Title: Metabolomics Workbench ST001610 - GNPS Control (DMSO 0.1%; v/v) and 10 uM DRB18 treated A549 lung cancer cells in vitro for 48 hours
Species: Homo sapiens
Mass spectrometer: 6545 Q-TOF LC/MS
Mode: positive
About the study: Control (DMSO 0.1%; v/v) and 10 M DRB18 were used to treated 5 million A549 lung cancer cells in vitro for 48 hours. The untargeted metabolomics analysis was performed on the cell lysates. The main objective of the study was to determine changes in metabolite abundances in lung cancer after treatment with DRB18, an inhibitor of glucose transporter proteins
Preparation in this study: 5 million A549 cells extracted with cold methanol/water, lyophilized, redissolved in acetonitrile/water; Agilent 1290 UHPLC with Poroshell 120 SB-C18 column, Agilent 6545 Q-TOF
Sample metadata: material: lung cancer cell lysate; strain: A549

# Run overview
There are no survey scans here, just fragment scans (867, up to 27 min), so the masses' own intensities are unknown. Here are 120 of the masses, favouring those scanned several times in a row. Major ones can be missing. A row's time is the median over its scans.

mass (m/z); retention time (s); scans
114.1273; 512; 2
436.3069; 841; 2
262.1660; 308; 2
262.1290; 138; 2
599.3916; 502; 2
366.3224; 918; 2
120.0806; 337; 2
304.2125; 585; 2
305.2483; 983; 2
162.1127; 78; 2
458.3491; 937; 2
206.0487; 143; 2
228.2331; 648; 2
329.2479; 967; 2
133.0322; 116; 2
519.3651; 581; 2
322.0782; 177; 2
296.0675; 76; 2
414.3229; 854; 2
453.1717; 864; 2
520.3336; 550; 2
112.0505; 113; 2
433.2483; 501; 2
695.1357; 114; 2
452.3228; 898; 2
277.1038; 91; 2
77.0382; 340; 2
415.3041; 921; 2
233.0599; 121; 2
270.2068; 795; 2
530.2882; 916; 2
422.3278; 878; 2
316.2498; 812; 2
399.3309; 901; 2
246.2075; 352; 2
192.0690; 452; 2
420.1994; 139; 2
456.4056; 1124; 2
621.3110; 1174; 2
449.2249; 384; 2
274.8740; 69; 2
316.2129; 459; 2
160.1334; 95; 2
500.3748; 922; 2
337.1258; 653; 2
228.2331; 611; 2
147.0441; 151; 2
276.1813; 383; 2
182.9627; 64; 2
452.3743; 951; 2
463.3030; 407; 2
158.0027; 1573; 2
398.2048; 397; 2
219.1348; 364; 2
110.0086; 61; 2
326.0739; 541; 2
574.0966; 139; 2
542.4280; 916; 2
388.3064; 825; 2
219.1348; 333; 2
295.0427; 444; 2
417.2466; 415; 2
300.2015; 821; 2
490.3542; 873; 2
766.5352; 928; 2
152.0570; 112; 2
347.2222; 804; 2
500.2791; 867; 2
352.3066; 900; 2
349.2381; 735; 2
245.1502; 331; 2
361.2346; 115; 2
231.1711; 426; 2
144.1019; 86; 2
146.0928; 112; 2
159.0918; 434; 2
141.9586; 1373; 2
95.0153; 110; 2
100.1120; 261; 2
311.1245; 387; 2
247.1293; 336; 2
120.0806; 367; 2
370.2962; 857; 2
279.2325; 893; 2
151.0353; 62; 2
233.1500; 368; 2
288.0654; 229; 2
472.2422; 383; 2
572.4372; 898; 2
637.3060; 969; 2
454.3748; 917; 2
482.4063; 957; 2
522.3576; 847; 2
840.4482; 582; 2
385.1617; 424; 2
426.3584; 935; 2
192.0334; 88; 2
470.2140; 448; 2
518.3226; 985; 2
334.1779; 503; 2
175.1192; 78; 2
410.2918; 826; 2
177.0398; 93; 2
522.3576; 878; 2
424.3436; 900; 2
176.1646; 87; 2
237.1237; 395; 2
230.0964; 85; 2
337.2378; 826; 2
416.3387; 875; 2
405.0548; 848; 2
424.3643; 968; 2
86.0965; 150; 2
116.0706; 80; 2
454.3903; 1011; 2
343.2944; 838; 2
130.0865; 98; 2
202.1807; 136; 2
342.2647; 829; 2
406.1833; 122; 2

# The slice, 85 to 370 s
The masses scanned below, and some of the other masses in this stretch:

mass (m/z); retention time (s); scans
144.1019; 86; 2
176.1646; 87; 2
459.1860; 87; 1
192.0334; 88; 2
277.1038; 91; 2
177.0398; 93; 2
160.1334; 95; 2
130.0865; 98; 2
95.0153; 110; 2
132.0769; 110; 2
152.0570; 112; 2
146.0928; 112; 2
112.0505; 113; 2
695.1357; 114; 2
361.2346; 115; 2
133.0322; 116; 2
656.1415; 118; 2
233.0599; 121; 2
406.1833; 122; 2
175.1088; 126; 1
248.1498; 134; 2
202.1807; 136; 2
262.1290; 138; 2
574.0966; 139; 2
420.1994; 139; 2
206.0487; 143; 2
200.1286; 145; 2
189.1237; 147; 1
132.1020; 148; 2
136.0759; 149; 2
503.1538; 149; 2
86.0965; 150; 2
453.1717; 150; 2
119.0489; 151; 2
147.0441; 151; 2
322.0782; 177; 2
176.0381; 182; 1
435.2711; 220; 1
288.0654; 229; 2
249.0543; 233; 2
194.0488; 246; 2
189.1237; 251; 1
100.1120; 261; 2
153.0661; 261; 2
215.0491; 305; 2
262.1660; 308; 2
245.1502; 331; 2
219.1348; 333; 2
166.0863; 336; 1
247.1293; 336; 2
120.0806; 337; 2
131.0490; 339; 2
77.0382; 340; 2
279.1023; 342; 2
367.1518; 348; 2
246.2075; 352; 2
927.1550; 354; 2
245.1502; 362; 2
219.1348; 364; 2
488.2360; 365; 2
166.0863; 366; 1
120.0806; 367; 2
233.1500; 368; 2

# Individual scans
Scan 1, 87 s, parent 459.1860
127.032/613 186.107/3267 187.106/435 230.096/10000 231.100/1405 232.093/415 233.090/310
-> [2M+H]+ of C9H15N3O2S; best candidate, uncertain: Ergothioneine, C[N+](C)(C)C(Cc1cnc([S-])[nH]1)C(=O)O. Another ion of the same compound would help confirm this.
Annotated peaks:
232.093 = C9H18N3S2+
127.032 = C5H7N2S+

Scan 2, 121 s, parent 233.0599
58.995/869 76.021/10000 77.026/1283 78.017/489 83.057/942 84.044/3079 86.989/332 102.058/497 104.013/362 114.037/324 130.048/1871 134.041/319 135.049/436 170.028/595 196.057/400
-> Best ion formula, uncertain: C8H13N2O4S+. This spectrum alone may not be enough to confirm it.
Annotated peaks:
84.044 = C4H6NO+
76.021 = C2H6NS+
58.995 = C2H3S+

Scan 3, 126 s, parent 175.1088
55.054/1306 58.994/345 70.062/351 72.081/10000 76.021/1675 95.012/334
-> C7H15N2O3+; most likely C7H14N2O3 as [M+H]+. No structure assigned. Likely class: Carboxylic acids and derivatives.
Annotated peaks:
72.081 = C4H10N+
55.054 = C4H7+
Ranked candidates for C7H14N2O3 [M+H]+:
Gly-Val, CC(C)C(NC(=O)CN)C(=O)O: 0.06
val-gly, CC(C)C(N)C(=O)NCC(=O)O: 0.04
something else: 0.90

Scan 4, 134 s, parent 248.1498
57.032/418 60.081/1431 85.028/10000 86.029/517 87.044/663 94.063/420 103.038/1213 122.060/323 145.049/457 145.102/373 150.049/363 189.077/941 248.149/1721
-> Fragments are those of a acylcarnitine. Mass fits CAR 4:0;O, C11H21NO5, as [M+H]+.
Annotated peaks:
248.149 = C11H22NO5+ (precursor)
145.049 = C6H9O4+
103.038 = C4H7O3+
87.044 = C4H7O2+
85.028 = C4H5O2+
60.081 = C3H10N+

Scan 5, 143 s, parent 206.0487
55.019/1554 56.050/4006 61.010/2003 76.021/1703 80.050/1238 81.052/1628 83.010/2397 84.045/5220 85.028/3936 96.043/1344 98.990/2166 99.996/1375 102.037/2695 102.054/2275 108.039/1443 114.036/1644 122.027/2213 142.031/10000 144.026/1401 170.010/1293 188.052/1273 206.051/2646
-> C7H12NO4S+; most likely C7H11NO4S as [M+H]+. No structure assigned.
Annotated peaks:
142.031 = C6H8NOS+
122.027 = C3H8NO2S+
102.054 = C4H8NO2+
102.037 = C4H8NS+
98.990 = C4H3OS+
96.043 = C5H6NO+
85.028 = C4H5O2+
84.045 = C4H6NO+
80.050 = C5H6N+
76.021 = C2H6NS+
61.010 = C2H5S+
56.050 = C3H6N+
55.019 = C3H3O+
Ranked candidates for C7H11NO4S [M+H]+:
Dacisteine, CC(=O)NC(CSC(C)=O)C(=O)O: 0.28
1,4-thiazepane-3,5-dicarboxylic acid, O=C(O)C1CCSCC(C(=O)O)N1: 0.04
something else: 0.68

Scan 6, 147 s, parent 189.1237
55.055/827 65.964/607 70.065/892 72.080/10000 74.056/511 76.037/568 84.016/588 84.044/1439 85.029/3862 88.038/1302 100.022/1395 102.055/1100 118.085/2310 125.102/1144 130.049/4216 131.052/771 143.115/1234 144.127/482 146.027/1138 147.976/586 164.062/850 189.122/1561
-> C8H17N2O3+; most likely C8H16N2O3 as [M+H]+. No structure assigned. Likely class: Carboxylic acids and derivatives.
Annotated peaks:
189.122 = C8H17N2O3+ (precursor)
130.049 = C5H8NO3+
118.085 = C5H12NO2+
102.055 = C4H8NO2+
84.044 = C4H6NO+
72.080 = C4H10N+
70.065 = C4H8N+
55.055 = C4H7+
Ranked candidates for C8H16N2O3 [M+H]+:
Ala-Val, CC(N)C(=O)NC(C(=O)O)C(C)C: 0.17
something else: 0.83

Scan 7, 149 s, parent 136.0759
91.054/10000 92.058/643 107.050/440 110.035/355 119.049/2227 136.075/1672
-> The ion is C8H10NO+. Possibly formed in the source.
Annotated peaks:
136.075 = C8H10NO+ (precursor)
119.049 = C8H7O+
107.050 = C7H7O+
91.054 = C7H7+

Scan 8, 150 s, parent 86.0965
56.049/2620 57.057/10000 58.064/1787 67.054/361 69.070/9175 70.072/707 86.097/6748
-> The ion is C5H12N+.
Annotated peaks:
86.097 = C5H12N+ (precursor)
69.070 = C5H9+
58.064 = C3H8N+
56.049 = C3H6N+

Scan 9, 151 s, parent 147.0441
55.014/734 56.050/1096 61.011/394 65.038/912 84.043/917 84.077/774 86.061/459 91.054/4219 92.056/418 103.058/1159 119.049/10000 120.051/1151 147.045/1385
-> The ion is C9H7O2+. Possibly formed in the source.
Annotated peaks:
147.045 = C9H7O2+ (precursor)
119.049 = C8H7O+
91.054 = C7H7+
65.038 = C5H5+

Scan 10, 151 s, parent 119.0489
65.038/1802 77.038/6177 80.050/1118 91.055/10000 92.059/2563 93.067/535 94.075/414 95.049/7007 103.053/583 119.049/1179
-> The ion is C8H7O+. Possibly formed in the source.
Annotated peaks:
119.049 = C8H7O+ (precursor)
91.055 = C7H7+
77.038 = C6H5+
65.038 = C5H5+

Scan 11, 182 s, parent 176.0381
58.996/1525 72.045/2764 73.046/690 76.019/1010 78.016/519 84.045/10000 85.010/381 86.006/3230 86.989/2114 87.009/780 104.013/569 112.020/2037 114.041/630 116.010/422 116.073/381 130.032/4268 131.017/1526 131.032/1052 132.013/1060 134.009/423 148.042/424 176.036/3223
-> The ion is C6H10NO3S+. Likely class: Carboxylic acids and derivatives.
Annotated peaks:
176.036 = C6H10NO3S+ (precursor)
148.042 = C5H10NO2S+
131.017 = C5H7O2S+
130.032 = C5H8NOS+
86.989 = C3H3OS+
86.006 = C3H4NS+
84.045 = C4H6NO+
72.045 = C3H6NO+
Ranked candidates for C6H9NO3S [M+H]+:
2-acetyl-1,3-thiazolidine-4-carboxylic acid, CC(=O)C1NC(C(=O)O)CS1: 0.26
O=CCC1NC(C(=O)O)CS1 (in silico): 0.05
O=CC=CNC(CS)C(=O)O (in silico): 0.03
something else: 0.66

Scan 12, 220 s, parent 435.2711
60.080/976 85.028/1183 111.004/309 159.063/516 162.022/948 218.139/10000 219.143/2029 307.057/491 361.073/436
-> Best ion formula, uncertain: C20H39N2O8+. This spectrum alone may not be enough to confirm it.
Annotated peaks:
218.139 = C10H20NO4+
85.028 = C4H5O2+
60.080 = C3H10N+

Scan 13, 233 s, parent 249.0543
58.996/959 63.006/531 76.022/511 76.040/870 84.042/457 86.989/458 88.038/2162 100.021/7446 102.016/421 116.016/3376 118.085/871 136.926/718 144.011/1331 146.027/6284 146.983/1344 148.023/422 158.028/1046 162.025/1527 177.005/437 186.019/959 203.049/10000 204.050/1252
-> C8H13N2O5S+; most likely C8H12N2O5S as [M+H]+. No structure assigned. Likely class: Carboxylic acids and derivatives.
Annotated peaks:
203.049 = C7H11N2O3S+
148.023 = C4H6NO5+
146.027 = C5H8NO2S+
144.011 = C5H6NO2S+
116.016 = C4H6NOS+
100.021 = C4H6NS+
86.989 = C3H3OS+
76.022 = C2H6NS+
Ranked candidates for C8H12N2O5S [M+H]+:
CC1(C(=O)O)NC(C(=O)NCC(=O)O)CS1 (in silico): 0.17
O=C(O)CNC(=O)C1CSCC(C(=O)O)N1 (in silico): 0.03
something else: 0.80

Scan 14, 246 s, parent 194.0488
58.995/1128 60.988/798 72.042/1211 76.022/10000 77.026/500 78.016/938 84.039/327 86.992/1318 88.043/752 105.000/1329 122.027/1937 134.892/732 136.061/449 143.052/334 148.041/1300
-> C6H12NO4S+; most likely C6H11NO4S as [M+H]+. No structure assigned. Likely class: Carboxylic acids and derivatives. This scan alone may not settle the call.
Annotated peaks:
136.061 = C4H10NO4+
122.027 = C3H8NO2S+
105.000 = C3H5O2S+
76.022 = C2H6NS+
58.995 = C2H3S+
Ranked candidates for C6H11NO4S [M+H]+:
Lactoylcysteine, CC(O)C(=O)NC(CS)C(=O)O: 0.44
S-(2-Carboxyethyl)-L-cysteine, NC(CSCCC(=O)O)C(=O)O: 0.03
something else: 0.53

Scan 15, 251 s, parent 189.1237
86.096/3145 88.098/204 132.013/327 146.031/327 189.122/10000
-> C8H17N2O3+; most likely C8H16N2O3 as [M+H]+. No structure assigned. Likely class: Carboxylic acids and derivatives.
Annotated peaks:
189.122 = C8H17N2O3+ (precursor)
86.096 = C5H12N+
Ranked candidates for C8H16N2O3 [M+H]+:
CCCNC(C)C(=O)NCC(=O)O (in silico): 0.09
Gly-Leu, CC(C)CC(NC(=O)CN)C(=O)O: 0.07
Gly-Ile, CCC(C)C(NC(=O)CN)C(=O)O: 0.04
something else: 0.80

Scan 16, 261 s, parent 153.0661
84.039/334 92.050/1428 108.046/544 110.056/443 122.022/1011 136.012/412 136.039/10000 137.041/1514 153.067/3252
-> C7H8N2O2, [M+H]+, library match (level 2). SMILES Cn1ccc(=O)c(C(=N)O)c1. Belongs to Organoheterocyclic compounds > Pyridines and derivatives.
Annotated peaks:
153.067 = C7H9N2O2+ (precursor)
136.039 = C7H6NO2+
92.050 = C6H6N+

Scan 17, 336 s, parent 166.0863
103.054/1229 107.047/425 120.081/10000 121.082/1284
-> Putatively Phenylalanine (C9H11NO2, [M+H]+): NC(Cc1ccccc1)C(=O)O. Compound class: Carboxylic acids and derivatives.
Annotated peaks:
120.081 = C8H10N+
103.054 = C8H7+

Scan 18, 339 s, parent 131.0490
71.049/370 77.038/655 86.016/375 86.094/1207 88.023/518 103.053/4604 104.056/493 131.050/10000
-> The ion is C9H7O+.
Annotated peaks:
131.050 = C9H7O+ (precursor)
103.053 = C8H7+
77.038 = C6H5+

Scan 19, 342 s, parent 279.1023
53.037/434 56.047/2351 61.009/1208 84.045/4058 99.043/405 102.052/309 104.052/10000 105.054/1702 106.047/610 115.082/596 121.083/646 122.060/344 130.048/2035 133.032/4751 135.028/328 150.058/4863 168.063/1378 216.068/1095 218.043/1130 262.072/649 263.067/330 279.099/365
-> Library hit: gamma-Glutamylmethionine; C10H18N2O5S; [M+H]+; CSCCC(N=C(O)CCC(N)C(=O)O)C(=O)O. Belongs to Organic acids and derivatives / Carboxylic acids and derivatives.
Annotated peaks:
279.099 = C10H19N2O5S+ (precursor)
216.068 = C9H14NO3S+
150.058 = C5H12NO2S+
133.032 = C5H9O2S+
122.060 = C7H8NO+
104.052 = C4H10NS+
84.045 = C4H6NO+

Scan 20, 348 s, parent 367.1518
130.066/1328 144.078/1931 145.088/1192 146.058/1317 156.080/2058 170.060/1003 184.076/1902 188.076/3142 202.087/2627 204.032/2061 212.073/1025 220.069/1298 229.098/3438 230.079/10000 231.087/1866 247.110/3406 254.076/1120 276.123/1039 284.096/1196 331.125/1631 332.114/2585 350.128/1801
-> The ion is C17H23N2O7+. This scan alone may not settle the call.

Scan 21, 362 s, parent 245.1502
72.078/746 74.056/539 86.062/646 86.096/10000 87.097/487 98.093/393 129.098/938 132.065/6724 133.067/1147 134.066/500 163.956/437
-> Tentatively hexanoylglutamine, CCCCCC(=O)NC(CCC(N)=O)C(=O)O or a related isomer (C11H20N2O4, [M+H]+). This spectrum alone may not be enough to confirm it.
Annotated peaks:
132.065 = C5H10NO3+
86.096 = C5H12N+
Ranked candidates for C11H20N2O4 [M+H]+:
hexanoylglutamine, CCCCCC(=O)NC(CCC(N)=O)C(=O)O: 0.23
something else: 0.77

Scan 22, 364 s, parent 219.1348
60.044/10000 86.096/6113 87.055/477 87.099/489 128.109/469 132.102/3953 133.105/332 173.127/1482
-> [M+H]+ of Serylleucine (C9H18N2O4); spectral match. CC(C)CC(NC(=O)C(N)CO)C(=O)O No standard was run, so an isomer is possible. Belongs to Organic acids and derivatives / Carboxylic acids and derivatives.
Annotated peaks:
173.127 = C8H17N2O2+
132.102 = C6H14NO2+
87.055 = C3H7N2O+
86.096 = C5H12N+
60.044 = C2H6NO+

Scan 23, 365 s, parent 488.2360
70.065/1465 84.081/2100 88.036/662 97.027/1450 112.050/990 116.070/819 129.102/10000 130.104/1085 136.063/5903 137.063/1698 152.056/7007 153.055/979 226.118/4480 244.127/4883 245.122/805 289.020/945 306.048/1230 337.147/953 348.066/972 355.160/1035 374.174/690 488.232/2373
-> C20H34N5O9+; most likely C20H33N5O9 as [M+H]+. No structure assigned. Likely class: Polypeptides.
Annotated peaks:
488.232 = C20H34N5O9+ (precursor)
355.160 = C15H23N4O6+
226.118 = C10H16N3O3+
153.055 = C8H9O3+
152.056 = C5H6N5O+
136.063 = C7H8N2O+•
129.102 = C6H13N2O+
116.070 = C5H10NO2+
112.050 = C4H6N3O+
97.027 = C3H3N3O+•
84.081 = C5H10N+
70.065 = C4H8N+
Ranked candidates for C20H33N5O9 [M+H]+:
Ac-SDKP, CC(=O)NC(CO)C(=O)NC(CC(=O)O)C(=O)NC(CCCCN)C(=O)N1CCCC1C(=O)O: 0.50
NCCCCC(NC(=O)C(CC(=O)O)NC(=O)C(N)CCC(=O)O)C(=O)N1CCCC1C(=O)O (in silico): 0.06
something else: 0.44

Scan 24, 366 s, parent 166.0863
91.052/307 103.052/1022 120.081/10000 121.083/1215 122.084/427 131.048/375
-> C9H11NO2, seen as [M+H]+. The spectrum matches Phenylalanine, NC(Cc1ccccc1)C(=O)O (MSI level 2). Compound class: Carboxylic acids and derivatives.
Annotated peaks:
131.048 = C9H7O+
120.081 = C8H10N+

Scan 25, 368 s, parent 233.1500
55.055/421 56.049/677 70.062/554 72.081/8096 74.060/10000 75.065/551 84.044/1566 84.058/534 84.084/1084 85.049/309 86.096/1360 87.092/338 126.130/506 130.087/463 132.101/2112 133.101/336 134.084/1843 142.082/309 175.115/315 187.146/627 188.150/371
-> C10H21N2O4+; most likely C10H20N2O4 as [M+H]+. No structure assigned. Likely class: Carboxylic acids and derivatives.
Annotated peaks:
132.101 = C6H14NO2+
86.096 = C5H12N+
84.044 = C4H6NO+
74.060 = C3H8NO+
72.081 = C4H10N+
56.049 = C3H6N+
55.055 = C4H7+

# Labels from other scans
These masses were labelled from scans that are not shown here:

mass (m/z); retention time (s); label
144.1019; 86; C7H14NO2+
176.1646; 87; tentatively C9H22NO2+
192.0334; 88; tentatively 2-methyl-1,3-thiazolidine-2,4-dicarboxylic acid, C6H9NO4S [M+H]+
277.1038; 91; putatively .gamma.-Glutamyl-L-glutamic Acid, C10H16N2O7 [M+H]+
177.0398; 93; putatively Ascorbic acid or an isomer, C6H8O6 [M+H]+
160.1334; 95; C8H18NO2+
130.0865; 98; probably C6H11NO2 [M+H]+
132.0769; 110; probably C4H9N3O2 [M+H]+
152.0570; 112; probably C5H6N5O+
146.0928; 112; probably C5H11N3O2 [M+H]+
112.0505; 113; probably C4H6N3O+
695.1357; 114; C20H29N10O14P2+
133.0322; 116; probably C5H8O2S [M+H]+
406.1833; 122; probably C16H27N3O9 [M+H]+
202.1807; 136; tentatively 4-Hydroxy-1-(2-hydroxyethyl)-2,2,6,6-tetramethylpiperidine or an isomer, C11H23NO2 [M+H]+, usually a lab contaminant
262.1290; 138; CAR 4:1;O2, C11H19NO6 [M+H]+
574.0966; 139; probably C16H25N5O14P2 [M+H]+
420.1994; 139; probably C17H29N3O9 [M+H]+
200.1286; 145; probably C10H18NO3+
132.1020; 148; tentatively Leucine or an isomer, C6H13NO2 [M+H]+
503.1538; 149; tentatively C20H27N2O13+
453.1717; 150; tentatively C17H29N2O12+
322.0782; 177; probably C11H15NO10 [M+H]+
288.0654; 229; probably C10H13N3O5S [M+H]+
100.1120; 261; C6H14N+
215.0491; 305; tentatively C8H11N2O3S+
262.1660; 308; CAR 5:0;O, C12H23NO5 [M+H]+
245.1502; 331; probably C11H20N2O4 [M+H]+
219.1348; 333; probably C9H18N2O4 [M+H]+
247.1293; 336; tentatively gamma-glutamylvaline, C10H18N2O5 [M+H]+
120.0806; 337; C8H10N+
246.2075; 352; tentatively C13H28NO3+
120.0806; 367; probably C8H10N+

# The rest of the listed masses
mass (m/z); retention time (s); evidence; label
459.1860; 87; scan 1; tentatively Ergothioneine, C9H15N3O2S [2M+H]+
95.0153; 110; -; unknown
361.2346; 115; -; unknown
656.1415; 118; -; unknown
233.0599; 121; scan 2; tentatively C8H13N2O4S+
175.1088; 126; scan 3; probably C7H14N2O3 [M+H]+
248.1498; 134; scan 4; CAR 4:0;O, C11H21NO5 [M+H]+
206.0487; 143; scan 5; probably C7H11NO4S [M+H]+
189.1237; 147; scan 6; probably C8H16N2O3 [M+H]+
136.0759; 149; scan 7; C8H10NO+
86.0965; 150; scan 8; C5H12N+
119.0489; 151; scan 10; C8H7O+
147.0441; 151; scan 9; C9H7O2+
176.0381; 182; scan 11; C6H10NO3S+
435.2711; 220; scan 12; tentatively C20H39N2O8+
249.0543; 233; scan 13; probably C8H12N2O5S [M+H]+
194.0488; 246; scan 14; probably C6H11NO4S [M+H]+
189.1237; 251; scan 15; probably C8H16N2O3 [M+H]+
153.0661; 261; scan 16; putatively Cn1ccc(=O)c(C(=N)O)c1, C7H8N2O2 [M+H]+
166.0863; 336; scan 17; putatively Phenylalanine, C9H11NO2 [M+H]+
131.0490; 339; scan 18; C9H7O+
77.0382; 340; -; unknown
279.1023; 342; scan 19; putatively gamma-Glutamylmethionine, C10H18N2O5S [M+H]+
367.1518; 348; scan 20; probably C17H23N2O7+
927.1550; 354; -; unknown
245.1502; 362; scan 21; tentatively hexanoylglutamine or an isomer, C11H20N2O4 [M+H]+
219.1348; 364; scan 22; putatively Serylleucine or an isomer, C9H18N2O4 [M+H]+
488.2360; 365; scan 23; probably C20H33N5O9 [M+H]+
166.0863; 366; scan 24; putatively Phenylalanine, C9H11NO2 [M+H]+
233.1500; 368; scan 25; probably C10H20N2O4 [M+H]+